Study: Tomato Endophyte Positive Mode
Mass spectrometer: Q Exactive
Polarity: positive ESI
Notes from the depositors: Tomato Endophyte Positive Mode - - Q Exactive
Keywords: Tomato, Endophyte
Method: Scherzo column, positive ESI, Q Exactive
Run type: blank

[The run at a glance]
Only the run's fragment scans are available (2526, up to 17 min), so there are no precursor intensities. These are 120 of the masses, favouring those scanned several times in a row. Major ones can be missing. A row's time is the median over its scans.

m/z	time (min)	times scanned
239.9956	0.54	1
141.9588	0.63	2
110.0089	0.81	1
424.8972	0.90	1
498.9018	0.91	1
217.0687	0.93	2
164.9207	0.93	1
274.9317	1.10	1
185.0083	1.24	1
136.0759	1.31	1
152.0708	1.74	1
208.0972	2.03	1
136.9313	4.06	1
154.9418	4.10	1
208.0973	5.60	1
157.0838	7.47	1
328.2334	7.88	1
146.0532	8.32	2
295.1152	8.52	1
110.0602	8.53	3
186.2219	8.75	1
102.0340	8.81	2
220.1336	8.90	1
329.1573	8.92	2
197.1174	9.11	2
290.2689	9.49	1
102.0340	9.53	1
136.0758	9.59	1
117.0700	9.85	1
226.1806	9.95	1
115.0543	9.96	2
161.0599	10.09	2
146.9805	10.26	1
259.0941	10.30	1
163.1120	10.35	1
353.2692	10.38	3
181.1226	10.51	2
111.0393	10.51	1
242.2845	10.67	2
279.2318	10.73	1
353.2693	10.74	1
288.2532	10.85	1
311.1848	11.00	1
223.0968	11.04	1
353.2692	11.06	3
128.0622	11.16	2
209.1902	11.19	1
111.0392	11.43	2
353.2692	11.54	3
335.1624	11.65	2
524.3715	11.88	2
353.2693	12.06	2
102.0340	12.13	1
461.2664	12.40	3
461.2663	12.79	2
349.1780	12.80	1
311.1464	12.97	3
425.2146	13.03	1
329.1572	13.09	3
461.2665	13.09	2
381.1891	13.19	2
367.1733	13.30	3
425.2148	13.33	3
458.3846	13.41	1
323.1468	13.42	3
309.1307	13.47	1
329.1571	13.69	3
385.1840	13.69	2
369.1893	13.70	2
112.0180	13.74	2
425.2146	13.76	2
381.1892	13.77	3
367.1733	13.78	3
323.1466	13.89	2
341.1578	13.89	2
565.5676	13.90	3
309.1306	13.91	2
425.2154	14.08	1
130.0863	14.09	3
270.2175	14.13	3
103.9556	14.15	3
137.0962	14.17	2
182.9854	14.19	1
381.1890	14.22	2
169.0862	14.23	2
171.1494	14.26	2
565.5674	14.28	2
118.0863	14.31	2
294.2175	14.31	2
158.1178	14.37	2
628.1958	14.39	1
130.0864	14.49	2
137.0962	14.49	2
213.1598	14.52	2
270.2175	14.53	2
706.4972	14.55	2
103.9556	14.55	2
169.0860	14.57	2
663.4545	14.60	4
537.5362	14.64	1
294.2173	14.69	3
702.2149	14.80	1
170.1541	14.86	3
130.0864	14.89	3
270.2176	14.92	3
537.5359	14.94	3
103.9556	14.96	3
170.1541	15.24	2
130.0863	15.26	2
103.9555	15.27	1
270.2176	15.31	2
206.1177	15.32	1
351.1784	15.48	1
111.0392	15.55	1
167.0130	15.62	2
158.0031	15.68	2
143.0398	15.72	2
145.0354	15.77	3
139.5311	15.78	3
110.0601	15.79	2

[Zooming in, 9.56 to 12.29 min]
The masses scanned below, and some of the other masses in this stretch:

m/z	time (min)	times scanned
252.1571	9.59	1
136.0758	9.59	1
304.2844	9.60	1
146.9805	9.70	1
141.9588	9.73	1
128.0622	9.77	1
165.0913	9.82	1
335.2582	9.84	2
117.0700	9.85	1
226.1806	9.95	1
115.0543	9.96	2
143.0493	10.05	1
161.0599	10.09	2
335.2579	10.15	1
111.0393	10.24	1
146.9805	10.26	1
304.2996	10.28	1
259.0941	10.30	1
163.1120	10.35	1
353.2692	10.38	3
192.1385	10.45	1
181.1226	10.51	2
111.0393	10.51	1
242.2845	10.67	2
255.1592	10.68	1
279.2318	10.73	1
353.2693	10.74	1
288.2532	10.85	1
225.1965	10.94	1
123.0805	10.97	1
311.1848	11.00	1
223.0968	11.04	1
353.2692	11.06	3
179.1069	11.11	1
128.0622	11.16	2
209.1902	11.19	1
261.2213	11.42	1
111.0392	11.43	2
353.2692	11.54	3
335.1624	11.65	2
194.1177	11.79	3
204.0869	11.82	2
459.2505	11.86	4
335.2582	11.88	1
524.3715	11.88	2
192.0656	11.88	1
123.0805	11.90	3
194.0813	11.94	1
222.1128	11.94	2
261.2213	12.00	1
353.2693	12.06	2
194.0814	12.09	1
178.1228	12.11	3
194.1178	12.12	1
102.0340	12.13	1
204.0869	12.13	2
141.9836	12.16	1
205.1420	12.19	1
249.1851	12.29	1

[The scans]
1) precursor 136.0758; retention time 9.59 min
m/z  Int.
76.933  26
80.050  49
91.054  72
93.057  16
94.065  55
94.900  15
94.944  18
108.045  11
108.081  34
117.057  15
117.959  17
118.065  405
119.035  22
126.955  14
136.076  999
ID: Ion formula C8H10NO+; adduct and structure open.
Peak assignments:
  136.076 = C8H10NO+ precursor
  118.065 = C8H8N+ (H2O lost)
  108.081 = C7H10N+ (CO lost)
  94.065 = C6H8N+ (C2H2O lost)
  91.054 = C7H7+ (CH3NO lost)
  80.050 = C5H6N+ (C3H4O lost)

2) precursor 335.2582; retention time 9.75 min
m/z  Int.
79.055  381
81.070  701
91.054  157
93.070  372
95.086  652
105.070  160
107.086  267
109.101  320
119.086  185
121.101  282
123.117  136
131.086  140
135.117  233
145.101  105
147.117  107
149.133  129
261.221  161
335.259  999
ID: Ion formula C21H35O3+; adduct and structure open.
Peak assignments:
  335.259 = C21H35O3+ precursor
  261.221 = C18H29O+ (C3H6O2 lost)
  149.133 = C11H17+ (C10H18O3 lost)
  147.117 = C11H15+ (C10H20O3 lost)
  145.101 = C11H13+ (C10H22O3 lost)
  135.117 = C10H15+
  131.086 = C10H11+
  123.117 = C9H15+
  121.101 = C9H13+
  119.086 = C9H11+
  109.101 = C8H13+
  107.086 = C8H11+
  105.070 = C8H9+
  95.086 = C7H11+
  93.070 = C7H9+
  91.054 = C7H7+
  81.070 = C6H9+
  79.055 = C6H7+

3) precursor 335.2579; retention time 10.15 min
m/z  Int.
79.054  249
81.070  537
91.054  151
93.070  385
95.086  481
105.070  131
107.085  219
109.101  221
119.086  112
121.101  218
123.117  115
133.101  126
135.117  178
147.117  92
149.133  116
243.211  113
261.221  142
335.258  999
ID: Ion formula C21H35O3+; adduct and structure open.
Peak assignments:
  335.258 = C21H35O3+ precursor
  261.221 = C18H29O+ (C3H6O2 lost)
  243.211 = C18H27+ (C3H8O3 lost)
  149.133 = C11H17+ (C10H18O3 lost)
  147.117 = C11H15+ (C10H20O3 lost)
  135.117 = C10H15+
  133.101 = C10H13+
  123.117 = C9H15+
  121.101 = C9H13+
  119.086 = C9H11+
  109.101 = C8H13+
  107.085 = C8H11+
  105.070 = C8H9+
  95.086 = C7H11+
  93.070 = C7H9+
  91.054 = C7H7+
  81.070 = C6H9+
  79.054 = C6H7+

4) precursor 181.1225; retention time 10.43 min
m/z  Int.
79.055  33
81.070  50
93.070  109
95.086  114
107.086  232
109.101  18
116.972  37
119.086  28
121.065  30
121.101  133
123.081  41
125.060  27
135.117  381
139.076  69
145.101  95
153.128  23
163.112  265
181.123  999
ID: Neutral formula C11H16O2 ([M+H]+); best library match Dihydroactinidiolide, SMILES O=C1C=C2C(C)(C)CCCC2(C)O1. (Organoheterocyclic compounds > Benzofurans).
Peak assignments:
  181.123 = C11H17O2+ precursor
  163.112 = C11H15O+ (H2O lost)
  153.128 = C10H17O+ (CO lost)
  145.101 = C11H13+ (2 H2O lost)
  139.076 = C8H11O2+ (C3H6 lost)
  135.117 = C10H15+ (CH2O2 lost)
  125.060 = C7H9O2+ (C4H8 lost)
  123.081 = C8H11O+ (C3H6O lost)
  121.101 = C9H13+ (C2H4O2 lost)
  121.065 = C8H9O+ (C3H8O lost)
  119.086 = C9H11+ (C2H6O2 lost)
  109.101 = C8H13+ (C3H4O2 lost)
  107.086 = C8H11+ (C3H6O2 lost)
  95.086 = C7H11+ (C4H6O2 lost)
  93.070 = C7H9+ (C4H8O2 lost)
  81.070 = C6H9+ (C5H8O2 lost)
  79.055 = C6H7+ (C5H10O2 lost)

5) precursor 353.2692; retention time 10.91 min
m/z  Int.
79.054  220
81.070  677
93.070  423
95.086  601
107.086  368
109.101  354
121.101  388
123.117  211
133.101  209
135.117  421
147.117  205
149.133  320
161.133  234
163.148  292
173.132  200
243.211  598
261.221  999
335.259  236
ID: Ion formula C21H37O4+; adduct and structure open. Class: Fatty Acyls.
Peak assignments:
  335.259 = C21H35O3+ (H2O lost)
  261.221 = C18H29O+ (C3H8O3 lost)
  243.211 = C18H27+
  173.132 = C13H17+
  163.148 = C12H19+ (C9H18O4 lost)
  161.133 = C12H17+ (C9H20O4 lost)
  149.133 = C11H17+
  147.117 = C11H15+
  135.117 = C10H15+
  133.101 = C10H13+
  123.117 = C9H15+
  121.101 = C9H13+
  109.101 = C8H13+
  107.086 = C8H11+
  95.086 = C7H11+
  93.070 = C7H9+
  81.070 = C6H9+
  79.054 = C6H7+

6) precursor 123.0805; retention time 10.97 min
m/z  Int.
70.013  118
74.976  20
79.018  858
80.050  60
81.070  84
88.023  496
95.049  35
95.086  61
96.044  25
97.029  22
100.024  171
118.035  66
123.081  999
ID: Likely formula C8H10O ([M+H]+, ion C8H11O+).
Peak assignments:
  123.081 = C8H11O+ precursor
  95.086 = C7H11+ (CO lost)
  95.049 = C6H7O+ (C2H4 lost)
  81.070 = C6H9+ (C2H2O lost)
  79.018 = C5H3O+ (C3H8 lost)

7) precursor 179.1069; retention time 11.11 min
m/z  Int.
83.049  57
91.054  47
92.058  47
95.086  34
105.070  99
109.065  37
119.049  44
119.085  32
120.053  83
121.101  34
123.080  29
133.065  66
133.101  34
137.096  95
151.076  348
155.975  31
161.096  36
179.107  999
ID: Ion formula C11H15O2+; adduct and structure open.
Peak assignments:
  179.107 = C11H15O2+ precursor
  161.096 = C11H13O+ (H2O lost)
  151.076 = C9H11O2+ (C2H4 lost)
  137.096 = C9H13O+ (C2H2O lost)
  133.101 = C10H13+ (CH2O2 lost)
  133.065 = C9H9O+ (C2H6O lost)
  123.080 = C8H11O+ (C3H4O lost)
  121.101 = C9H13+ (C2H2O2 lost)
  119.085 = C9H11+ (C2H4O2 lost)
  119.049 = C8H7O+ (C3H8O lost)
  109.065 = C7H9O+ (C4H6O lost)
  105.070 = C8H9+ (C3H6O2 lost)
  95.086 = C7H11+ (C4H4O2 lost)
  91.054 = C7H7+ (C4H8O2 lost)
  83.049 = C5H7O+ (C6H8O lost)

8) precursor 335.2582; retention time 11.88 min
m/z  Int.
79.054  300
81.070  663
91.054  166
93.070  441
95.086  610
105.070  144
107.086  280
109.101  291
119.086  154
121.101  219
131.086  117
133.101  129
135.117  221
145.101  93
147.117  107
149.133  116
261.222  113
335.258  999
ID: Ion formula C21H35O3+; adduct and structure open.
Peak assignments:
  335.258 = C21H35O3+ precursor
  261.222 = C18H29O+ (C3H6O2 lost)
  149.133 = C11H17+ (C10H18O3 lost)
  147.117 = C11H15+ (C10H20O3 lost)
  145.101 = C11H13+ (C10H22O3 lost)
  135.117 = C10H15+
  133.101 = C10H13+
  131.086 = C10H11+
  121.101 = C9H13+
  119.086 = C9H11+
  109.101 = C8H13+
  107.086 = C8H11+
  105.070 = C8H9+
  95.086 = C7H11+
  93.070 = C7H9+
  91.054 = C7H7+
  81.070 = C6H9+
  79.054 = C6H7+

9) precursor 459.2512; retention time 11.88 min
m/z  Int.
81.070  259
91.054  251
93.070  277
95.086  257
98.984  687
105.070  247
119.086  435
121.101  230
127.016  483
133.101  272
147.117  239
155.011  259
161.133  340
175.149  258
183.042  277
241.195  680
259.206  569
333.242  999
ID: Likely formula C23H39O7P ([M+H]+, ion C23H40O7P+). Class: Glycerophospholipids.
Peak assignments:
  333.242 = C21H33O3+ (C2H7O4P lost)
  259.206 = C18H27O+
  241.195 = C18H25+
  183.042 = C5H12O5P+
  175.149 = C13H19+
  161.133 = C12H17+
  155.011 = C3H8O5P+
  147.117 = C11H15+
  133.101 = C10H13+
  127.016 = C2H8O4P+
  121.101 = C9H13+
  119.086 = C9H11+
  105.070 = C8H9+
  98.984 = H4O4P+
  95.086 = C7H11+
  93.070 = C7H9+
  91.054 = C7H7+
  81.070 = C6H9+
Possible structures for C23H39O7P [M+H]+ (probability):
  CCC=CCC=CCC=CCC=CCCCCC(=O)OCC(O)COP(=O)(O)OCC (in silico) 15%
  CCC=CCC=CCC=CCC=CCCCCC(=O)OC(CO)COP(=O)(O)OCC (in silico) 3%
  none of these 82%

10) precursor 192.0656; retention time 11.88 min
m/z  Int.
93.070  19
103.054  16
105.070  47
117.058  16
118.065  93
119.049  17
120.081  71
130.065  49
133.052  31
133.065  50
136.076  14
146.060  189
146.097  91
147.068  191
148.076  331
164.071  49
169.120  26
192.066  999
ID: Ion formula C10H10NO3+; adduct and structure open.
Peak assignments:
  192.066 = C10H10NO3+ precursor
  164.071 = C9H10NO2+ (CO lost)
  148.076 = C9H10NO+ (CO2 lost)
  147.068 = C9H9NO+•
  146.060 = C9H8NO+ (CH2O2 lost)
  136.076 = C8H10NO+ (C2O2 lost)
  133.065 = C9H9O+ (CHNO2 lost)
  130.065 = C9H8N+ (CH2O3 lost)
  120.081 = C8H10N+ (C2O3 lost)
  119.049 = C8H7O+ (C2H3NO2 lost)
  118.065 = C8H8N+ (C2H2O3 lost)
  105.070 = C8H9+ (C2HNO3 lost)
  103.054 = C8H7+ (C2H3NO3 lost)
  93.070 = C7H9+ (C3HNO3 lost)

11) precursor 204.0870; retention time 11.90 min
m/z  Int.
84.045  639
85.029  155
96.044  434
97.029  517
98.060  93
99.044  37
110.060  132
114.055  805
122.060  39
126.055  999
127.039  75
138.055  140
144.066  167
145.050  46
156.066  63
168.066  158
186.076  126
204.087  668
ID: Ion formula C8H14NO5+; adduct and structure open. Class: Organooxygen compounds.
Peak assignments:
  204.087 = C8H14NO5+ precursor
  186.076 = C8H12NO4+ (H2O lost)
  168.066 = C8H10NO3+ (2 H2O lost)
  156.066 = C7H10NO3+ (CH4O2 lost)
  145.050 = C6H9O4+ (C2H5NO lost)
  144.066 = C6H10NO3+ (C2H4O2 lost)
  138.055 = C7H8NO2+
  127.039 = C6H7O3+ (C2H7NO2 lost)
  126.055 = C6H8NO2+ (C2H6O3 lost)
  114.055 = C5H8NO2+ (C3H6O3 lost)
  110.060 = C6H8NO+ (C2H6O4 lost)
  98.060 = C5H8NO+ (C3H6O4 lost)
  97.029 = C5H5O2+ (C3H9NO3 lost)
  96.044 = C5H6NO+ (C3H8O4 lost)
  85.029 = C4H5O2+ (C4H9NO3 lost)
  84.045 = C4H6NO+ (C4H8O4 lost)

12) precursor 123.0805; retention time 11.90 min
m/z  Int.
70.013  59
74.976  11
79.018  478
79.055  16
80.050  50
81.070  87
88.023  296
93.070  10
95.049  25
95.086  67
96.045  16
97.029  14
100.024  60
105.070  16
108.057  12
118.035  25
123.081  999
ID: Likely formula C8H10O ([M+H]+, ion C8H11O+).
Peak assignments:
  123.081 = C8H11O+ precursor
  95.086 = C7H11+ (CO lost)
  95.049 = C6H7O+ (C2H4 lost)
  81.070 = C6H9+ (C2H2O lost)
  79.018 = C5H3O+ (C3H8 lost)
Possible structures for C8H10O [M+H]+ (probability):
  4-Ethylphenol, CCc1ccc(O)cc1 13%
  1-Phenylethanol, CC(O)c1ccccc1 5%
  2-Methylbenzyl alcohol, Cc1ccccc1CO 4%
  2,6-Xylenol, Cc1cccc(C)c1O 3%
  none of these 75%

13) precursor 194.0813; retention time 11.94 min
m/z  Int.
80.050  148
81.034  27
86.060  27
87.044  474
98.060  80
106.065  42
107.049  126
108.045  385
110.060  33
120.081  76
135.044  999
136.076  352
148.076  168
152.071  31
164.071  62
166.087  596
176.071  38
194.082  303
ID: Ion formula C10H12NO3+; adduct and structure open.
Peak assignments:
  194.082 = C10H12NO3+ precursor
  166.087 = C9H12NO2+ (CO lost)
  164.071 = C9H10NO2+ (CH2O lost)
  148.076 = C9H10NO+ (CH2O2 lost)
  136.076 = C8H10NO+ (C2H2O2 lost)
  135.044 = C8H7O2+ (C2H5NO lost)
  120.081 = C8H10N+ (C2H2O3 lost)
  108.045 = C6H6NO+ (C4H6O2 lost)
  107.049 = C7H7O+ (C3H5NO2 lost)
  106.065 = C7H8N+ (C3H4O3 lost)
  98.060 = C5H8NO+ (C5H4O2 lost)
  87.044 = C4H7O2+ (C6H5NO lost)
  80.050 = C5H6N+ (C5H6O3 lost)

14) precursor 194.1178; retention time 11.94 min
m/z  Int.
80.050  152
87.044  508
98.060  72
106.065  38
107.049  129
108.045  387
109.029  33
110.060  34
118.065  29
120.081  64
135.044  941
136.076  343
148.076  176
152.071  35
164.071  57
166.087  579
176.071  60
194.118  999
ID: Ion formula C11H16NO2+; adduct and structure open.
Peak assignments:
  194.118 = C11H16NO2+ precursor
  166.087 = C9H12NO2+ (C2H4 lost)
  164.071 = C9H10NO2+ (C2H6 lost)
  148.076 = C9H10NO+ (C2H6O lost)
  136.076 = C8H10NO+ (C3H6O lost)
  135.044 = C8H7O2+ (C3H9N lost)
  120.081 = C8H10N+ (C3H6O2 lost)
  108.045 = C6H6NO+ (C5H10O lost)
  107.049 = C7H7O+ (C4H9NO lost)
  106.065 = C7H8N+ (C4H8O2 lost)
  98.060 = C5H8NO+ (C6H8O lost)
  87.044 = C4H7O2+ (C7H9N lost)
  80.050 = C5H6N+ (C6H10O2 lost)

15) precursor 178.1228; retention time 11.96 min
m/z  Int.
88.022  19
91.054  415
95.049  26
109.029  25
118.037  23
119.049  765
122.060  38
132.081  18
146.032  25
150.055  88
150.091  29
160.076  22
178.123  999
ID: Ion formula C11H16NO+; adduct and structure open.
Peak assignments:
  178.123 = C11H16NO+ precursor
  122.060 = C7H8NO+ (C4H8 lost)
  119.049 = C8H7O+ (C3H9N lost)
  91.054 = C7H7+ (C4H9NO lost)

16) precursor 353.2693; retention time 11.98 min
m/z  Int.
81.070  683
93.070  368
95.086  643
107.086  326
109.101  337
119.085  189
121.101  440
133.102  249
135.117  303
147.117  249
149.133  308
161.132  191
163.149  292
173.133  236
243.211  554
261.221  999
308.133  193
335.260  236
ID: Ion formula C21H37O4+; adduct and structure open. Class: Fatty Acyls.
Peak assignments:
  335.260 = C21H35O3+ (H2O lost)
  261.221 = C18H29O+ (C3H8O3 lost)
  243.211 = C18H27+
  173.133 = C13H17+
  163.149 = C12H19+ (C9H18O4 lost)
  161.132 = C12H17+ (C9H20O4 lost)
  149.133 = C11H17+
  147.117 = C11H15+
  135.117 = C10H15+
  133.102 = C10H13+
  121.101 = C9H13+
  119.085 = C9H11+
  109.101 = C8H13+
  107.086 = C8H11+
  95.086 = C7H11+
  93.070 = C7H9+
  81.070 = C6H9+

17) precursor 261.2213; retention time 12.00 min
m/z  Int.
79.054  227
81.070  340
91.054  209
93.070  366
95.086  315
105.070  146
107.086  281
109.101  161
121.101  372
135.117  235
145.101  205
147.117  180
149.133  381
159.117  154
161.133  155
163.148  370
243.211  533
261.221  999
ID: Ion formula C18H29O+; adduct and structure open. Class: Fatty Acyls.
Peak assignments:
  261.221 = C18H29O+ precursor
  243.211 = C18H27+ (H2O lost)
  163.148 = C12H19+ (C6H10O lost)
  161.133 = C12H17+ (C6H12O lost)
  159.117 = C12H15+ (C6H14O lost)
  149.133 = C11H17+ (C7H12O lost)
  147.117 = C11H15+ (C7H14O lost)
  145.101 = C11H13+ (C7H16O lost)
  135.117 = C10H15+ (C8H14O lost)
  121.101 = C9H13+ (C9H16O lost)
  109.101 = C8H13+ (C10H16O lost)
  107.086 = C8H11+ (C10H18O lost)
  105.070 = C8H9+ (C10H20O lost)
  95.086 = C7H11+ (C11H18O lost)
  93.070 = C7H9+ (C11H20O lost)
  91.054 = C7H7+ (C11H22O lost)
  81.070 = C6H9+ (C12H20O lost)
  79.054 = C6H7+ (C12H22O lost)

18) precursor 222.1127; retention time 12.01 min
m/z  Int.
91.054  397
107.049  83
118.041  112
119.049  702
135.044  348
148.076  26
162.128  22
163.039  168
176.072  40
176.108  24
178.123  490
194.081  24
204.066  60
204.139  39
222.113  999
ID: Ion formula C12H16NO3+; adduct and structure open.
Peak assignments:
  222.113 = C12H16NO3+ precursor
  178.123 = C11H16NO+ (CO2 lost)
  176.072 = C10H10NO2+ (C2H6O lost)
  163.039 = C9H7O3+ (C3H9N lost)
  135.044 = C8H7O2+ (C4H9NO lost)
  119.049 = C8H7O+ (C4H9NO2 lost)
  118.041 = C8H6O+•
  107.049 = C7H7O+ (C5H9NO2 lost)
  91.054 = C7H7+ (C5H9NO3 lost)

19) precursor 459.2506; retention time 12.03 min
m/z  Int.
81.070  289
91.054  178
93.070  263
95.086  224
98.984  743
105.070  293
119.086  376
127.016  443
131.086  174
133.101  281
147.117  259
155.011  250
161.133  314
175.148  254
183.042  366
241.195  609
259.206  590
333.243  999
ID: Likely formula C23H39O7P ([M+H]+, ion C23H40O7P+). Class: Glycerophospholipids.
Peak assignments:
  333.243 = C21H33O3+ (C2H7O4P lost)
  259.206 = C18H27O+
  241.195 = C18H25+
  183.042 = C5H12O5P+
  175.148 = C13H19+
  161.133 = C12H17+
  155.011 = C3H8O5P+
  147.117 = C11H15+
  133.101 = C10H13+
  131.086 = C10H11+
  127.016 = C2H8O4P+
  119.086 = C9H11+
  105.070 = C8H9+
  98.984 = H4O4P+
  95.086 = C7H11+
  93.070 = C7H9+
  91.054 = C7H7+
  81.070 = C6H9+
Possible structures for C23H39O7P [M+H]+ (probability):
  CCC=CCC=CCC=CCC=CCCCCC(=O)OCC(O)COP(=O)(O)OCC (in silico) 15%
  CCC=CCC=CCC=CCC=CCCCCC(=O)OC(CO)COP(=O)(O)OCC (in silico) 3%
  none of these 82%

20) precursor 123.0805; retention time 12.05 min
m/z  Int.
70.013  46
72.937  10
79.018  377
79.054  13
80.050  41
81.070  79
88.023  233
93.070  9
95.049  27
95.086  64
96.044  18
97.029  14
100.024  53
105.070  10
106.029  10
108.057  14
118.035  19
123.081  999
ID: Likely formula C8H10O ([M+H]+, ion C8H11O+).
Peak assignments:
  123.081 = C8H11O+ precursor
  95.086 = C7H11+ (CO lost)
  95.049 = C6H7O+ (C2H4 lost)
  81.070 = C6H9+ (C2H2O lost)
  79.018 = C5H3O+ (C3H8 lost)
Possible structures for C8H10O [M+H]+ (probability):
  4-Ethylphenol, CCc1ccc(O)cc1 13%
  1-Phenylethanol, CC(O)c1ccccc1 5%
  2-Methylbenzyl alcohol, Cc1ccccc1CO 4%
  2,6-Xylenol, Cc1cccc(C)c1O 3%
  none of these 75%

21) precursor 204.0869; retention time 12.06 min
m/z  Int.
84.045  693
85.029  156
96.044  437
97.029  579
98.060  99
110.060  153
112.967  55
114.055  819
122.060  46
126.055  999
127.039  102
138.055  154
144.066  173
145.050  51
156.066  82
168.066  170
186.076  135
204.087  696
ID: Ion formula C8H14NO5+; adduct and structure open.
Peak assignments:
  204.087 = C8H14NO5+ precursor
  186.076 = C8H12NO4+ (H2O lost)
  168.066 = C8H10NO3+ (2 H2O lost)
  156.066 = C7H10NO3+ (CH4O2 lost)
  145.050 = C6H9O4+ (C2H5NO lost)
  144.066 = C6H10NO3+ (C2H4O2 lost)
  138.055 = C7H8NO2+
  127.039 = C6H7O3+ (C2H7NO2 lost)
  126.055 = C6H8NO2+ (C2H6O3 lost)
  122.060 = C7H8NO+
  114.055 = C5H8NO2+ (C3H6O3 lost)
  110.060 = C6H8NO+ (C2H6O4 lost)
  98.060 = C5H8NO+ (C3H6O4 lost)
  97.029 = C5H5O2+ (C3H9NO3 lost)
  96.044 = C5H6NO+ (C3H8O4 lost)
  85.029 = C4H5O2+ (C4H9NO3 lost)
  84.045 = C4H6NO+ (C4H8O4 lost)

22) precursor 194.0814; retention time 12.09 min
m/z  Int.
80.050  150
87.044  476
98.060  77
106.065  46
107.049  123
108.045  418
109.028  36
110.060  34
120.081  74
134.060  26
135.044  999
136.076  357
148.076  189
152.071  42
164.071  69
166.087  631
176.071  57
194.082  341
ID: Ion formula C10H12NO3+; adduct and structure open.
Peak assignments:
  194.082 = C10H12NO3+ precursor
  176.071 = C10H10NO2+ (H2O lost)
  166.087 = C9H12NO2+ (CO lost)
  164.071 = C9H10NO2+ (CH2O lost)
  152.071 = C8H10NO2+ (C2H2O lost)
  148.076 = C9H10NO+ (CH2O2 lost)
  136.076 = C8H10NO+ (C2H2O2 lost)
  135.044 = C8H7O2+ (C2H5NO lost)
  120.081 = C8H10N+ (C2H2O3 lost)
  108.045 = C6H6NO+ (C4H6O2 lost)
  107.049 = C7H7O+ (C3H5NO2 lost)
  106.065 = C7H8N+ (C3H4O3 lost)
  98.060 = C5H8NO+ (C5H4O2 lost)
  87.044 = C4H7O2+ (C6H5NO lost)
  80.050 = C5H6N+ (C5H6O3 lost)

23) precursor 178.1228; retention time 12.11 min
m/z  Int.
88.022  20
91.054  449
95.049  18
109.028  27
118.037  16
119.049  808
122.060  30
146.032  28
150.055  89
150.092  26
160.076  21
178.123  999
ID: Ion formula C11H16NO+; adduct and structure open.
Peak assignments:
  178.123 = C11H16NO+ precursor
  119.049 = C8H7O+ (C3H9N lost)
  91.054 = C7H7+ (C4H9NO lost)

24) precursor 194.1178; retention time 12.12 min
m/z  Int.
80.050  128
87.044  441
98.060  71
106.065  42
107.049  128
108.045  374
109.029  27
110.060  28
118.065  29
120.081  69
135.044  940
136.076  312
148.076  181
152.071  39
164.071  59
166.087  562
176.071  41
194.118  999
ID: Likely formula C11H15NO2 ([M+H]+, ion C11H16NO2+).
Peak assignments:
  194.118 = C11H16NO2+ precursor
  166.087 = C9H12NO2+ (C2H4 lost)
  164.071 = C9H10NO2+ (C2H6 lost)
  152.071 = C8H10NO2+ (C3H6 lost)
  148.076 = C9H10NO+ (C2H6O lost)
  136.076 = C8H10NO+ (C3H6O lost)
  135.044 = C8H7O2+ (C3H9N lost)
  120.081 = C8H10N+ (C3H6O2 lost)
  108.045 = C6H6NO+ (C5H10O lost)
  107.049 = C7H7O+ (C4H9NO lost)
  106.065 = C7H8N+ (C4H8O2 lost)
  98.060 = C5H8NO+ (C6H8O lost)
  87.044 = C4H7O2+ (C7H9N lost)
  80.050 = C5H6N+ (C6H10O2 lost)
Possible structures (probability):
  isoproterenol, CC(C)NCC(O)c1ccc(O)c(O)c1 as [M+H-H2O]+ 5%
  2-phenyl-2-(propylamino)acetic acid, CCCNC(C(=O)O)c1ccccc1 as [M+H]+ 5%
  2-phenyl-2-(propan-2-ylamino)acetic acid, CC(C)NC(C(=O)O)c1ccccc1 as [M+H]+ 3%
  none of these 87%

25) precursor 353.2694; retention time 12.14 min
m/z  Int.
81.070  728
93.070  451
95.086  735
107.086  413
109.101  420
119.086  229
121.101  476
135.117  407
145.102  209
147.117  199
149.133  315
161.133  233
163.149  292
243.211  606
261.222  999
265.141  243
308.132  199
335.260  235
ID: Ion formula C21H37O4+; adduct and structure open. Class: Fatty Acyls.
Peak assignments:
  261.222 = C18H29O+ (C3H8O3 lost)
  243.211 = C18H27+
  163.149 = C12H19+ (C9H18O4 lost)
  161.133 = C12H17+ (C9H20O4 lost)
  149.133 = C11H17+
  147.117 = C11H15+
  145.102 = C11H13+
  135.117 = C10H15+
  121.101 = C9H13+
  119.086 = C9H11+
  109.101 = C8H13+
  107.086 = C8H11+
  95.086 = C7H11+
  93.070 = C7H9+
  81.070 = C6H9+

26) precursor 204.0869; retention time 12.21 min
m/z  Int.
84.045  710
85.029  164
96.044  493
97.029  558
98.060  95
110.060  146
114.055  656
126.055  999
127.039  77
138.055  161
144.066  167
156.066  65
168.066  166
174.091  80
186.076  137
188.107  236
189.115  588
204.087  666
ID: Ion formula C8H14NO5+; adduct and structure open. Class: Organooxygen compounds.
Peak assignments:
  204.087 = C8H14NO5+ precursor
  186.076 = C8H12NO4+ (H2O lost)
  168.066 = C8H10NO3+ (2 H2O lost)
  156.066 = C7H10NO3+ (CH4O2 lost)
  144.066 = C6H10NO3+ (C2H4O2 lost)
  138.055 = C7H8NO2+
  127.039 = C6H7O3+ (C2H7NO2 lost)
  126.055 = C6H8NO2+ (C2H6O3 lost)
  114.055 = C5H8NO2+ (C3H6O3 lost)
  110.060 = C6H8NO+ (C2H6O4 lost)
  98.060 = C5H8NO+ (C3H6O4 lost)
  97.029 = C5H5O2+ (C3H9NO3 lost)
  96.044 = C5H6NO+ (C3H8O4 lost)
  85.029 = C4H5O2+ (C4H9NO3 lost)
  84.045 = C4H6NO+ (C4H8O4 lost)

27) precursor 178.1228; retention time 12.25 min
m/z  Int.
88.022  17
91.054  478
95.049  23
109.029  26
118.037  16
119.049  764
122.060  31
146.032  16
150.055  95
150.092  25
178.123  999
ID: Ion formula C11H16NO+; adduct and structure open.
Peak assignments:
  178.123 = C11H16NO+ precursor
  122.060 = C7H8NO+ (C4H8 lost)
  119.049 = C8H7O+ (C3H9N lost)
  91.054 = C7H7+ (C4H9NO lost)

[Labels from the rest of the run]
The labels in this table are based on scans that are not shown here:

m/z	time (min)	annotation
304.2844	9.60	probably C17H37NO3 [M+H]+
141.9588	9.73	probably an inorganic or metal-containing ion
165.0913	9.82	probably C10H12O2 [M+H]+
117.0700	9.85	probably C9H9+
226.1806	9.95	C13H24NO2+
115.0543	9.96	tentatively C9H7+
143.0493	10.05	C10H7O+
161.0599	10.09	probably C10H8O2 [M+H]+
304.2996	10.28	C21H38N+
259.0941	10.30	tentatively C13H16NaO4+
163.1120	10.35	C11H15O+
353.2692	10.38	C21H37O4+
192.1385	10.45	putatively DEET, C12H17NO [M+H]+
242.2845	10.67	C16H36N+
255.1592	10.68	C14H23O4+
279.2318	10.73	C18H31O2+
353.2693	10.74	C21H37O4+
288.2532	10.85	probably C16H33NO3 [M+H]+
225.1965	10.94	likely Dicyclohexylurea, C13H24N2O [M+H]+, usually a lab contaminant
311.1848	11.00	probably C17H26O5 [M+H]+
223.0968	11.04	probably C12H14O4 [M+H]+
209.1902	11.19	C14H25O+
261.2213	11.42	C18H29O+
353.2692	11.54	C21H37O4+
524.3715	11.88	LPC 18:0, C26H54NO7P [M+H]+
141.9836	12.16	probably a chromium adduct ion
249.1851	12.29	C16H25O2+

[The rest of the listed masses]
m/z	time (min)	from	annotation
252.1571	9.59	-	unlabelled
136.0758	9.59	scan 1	C8H10NO+
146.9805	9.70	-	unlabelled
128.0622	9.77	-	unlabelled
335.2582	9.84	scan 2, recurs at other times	C21H35O3+ (perhaps background, or a peak's tail)
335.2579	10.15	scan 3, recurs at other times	C21H35O3+ (perhaps background, or a peak's tail)
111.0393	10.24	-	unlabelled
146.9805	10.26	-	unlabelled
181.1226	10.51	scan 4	putatively Dihydroactinidiolide, C11H16O2 [M+H]+
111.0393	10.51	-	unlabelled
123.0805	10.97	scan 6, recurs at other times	probably C8H10O [M+H]+ (perhaps background, or a peak's tail)
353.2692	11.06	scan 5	C21H37O4+
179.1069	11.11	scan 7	C11H15O2+
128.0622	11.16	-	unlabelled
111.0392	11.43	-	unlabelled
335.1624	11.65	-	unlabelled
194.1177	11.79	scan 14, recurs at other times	C11H16NO2+ (perhaps background, or a peak's tail)
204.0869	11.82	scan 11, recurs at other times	C8H14NO5+ (perhaps background, or a peak's tail)
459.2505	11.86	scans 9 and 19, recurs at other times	probably C23H39O7P [M+H]+ (perhaps background, or a peak's tail)
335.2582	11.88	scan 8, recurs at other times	C21H35O3+ (perhaps background, or a peak's tail)
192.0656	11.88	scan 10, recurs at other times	C10H10NO3+ (perhaps background, or a peak's tail)
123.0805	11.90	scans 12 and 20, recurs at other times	probably C8H10O [M+H]+ (perhaps background, or a peak's tail)
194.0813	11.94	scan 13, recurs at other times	C10H12NO3+ (perhaps background, or a peak's tail)
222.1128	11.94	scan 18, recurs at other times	C12H16NO3+ (perhaps background, or a peak's tail)
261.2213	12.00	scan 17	C18H29O+
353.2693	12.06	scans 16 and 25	C21H37O4+
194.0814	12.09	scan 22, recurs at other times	C10H12NO3+ (perhaps background, or a peak's tail)
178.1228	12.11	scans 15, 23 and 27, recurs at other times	C11H16NO+ (perhaps background, or a peak's tail)
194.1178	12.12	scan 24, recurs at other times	probably C11H15NO2 [M+H]+ (perhaps background, or a peak's tail)
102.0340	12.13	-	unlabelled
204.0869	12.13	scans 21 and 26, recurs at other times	C8H14NO5+ (perhaps background, or a peak's tail)
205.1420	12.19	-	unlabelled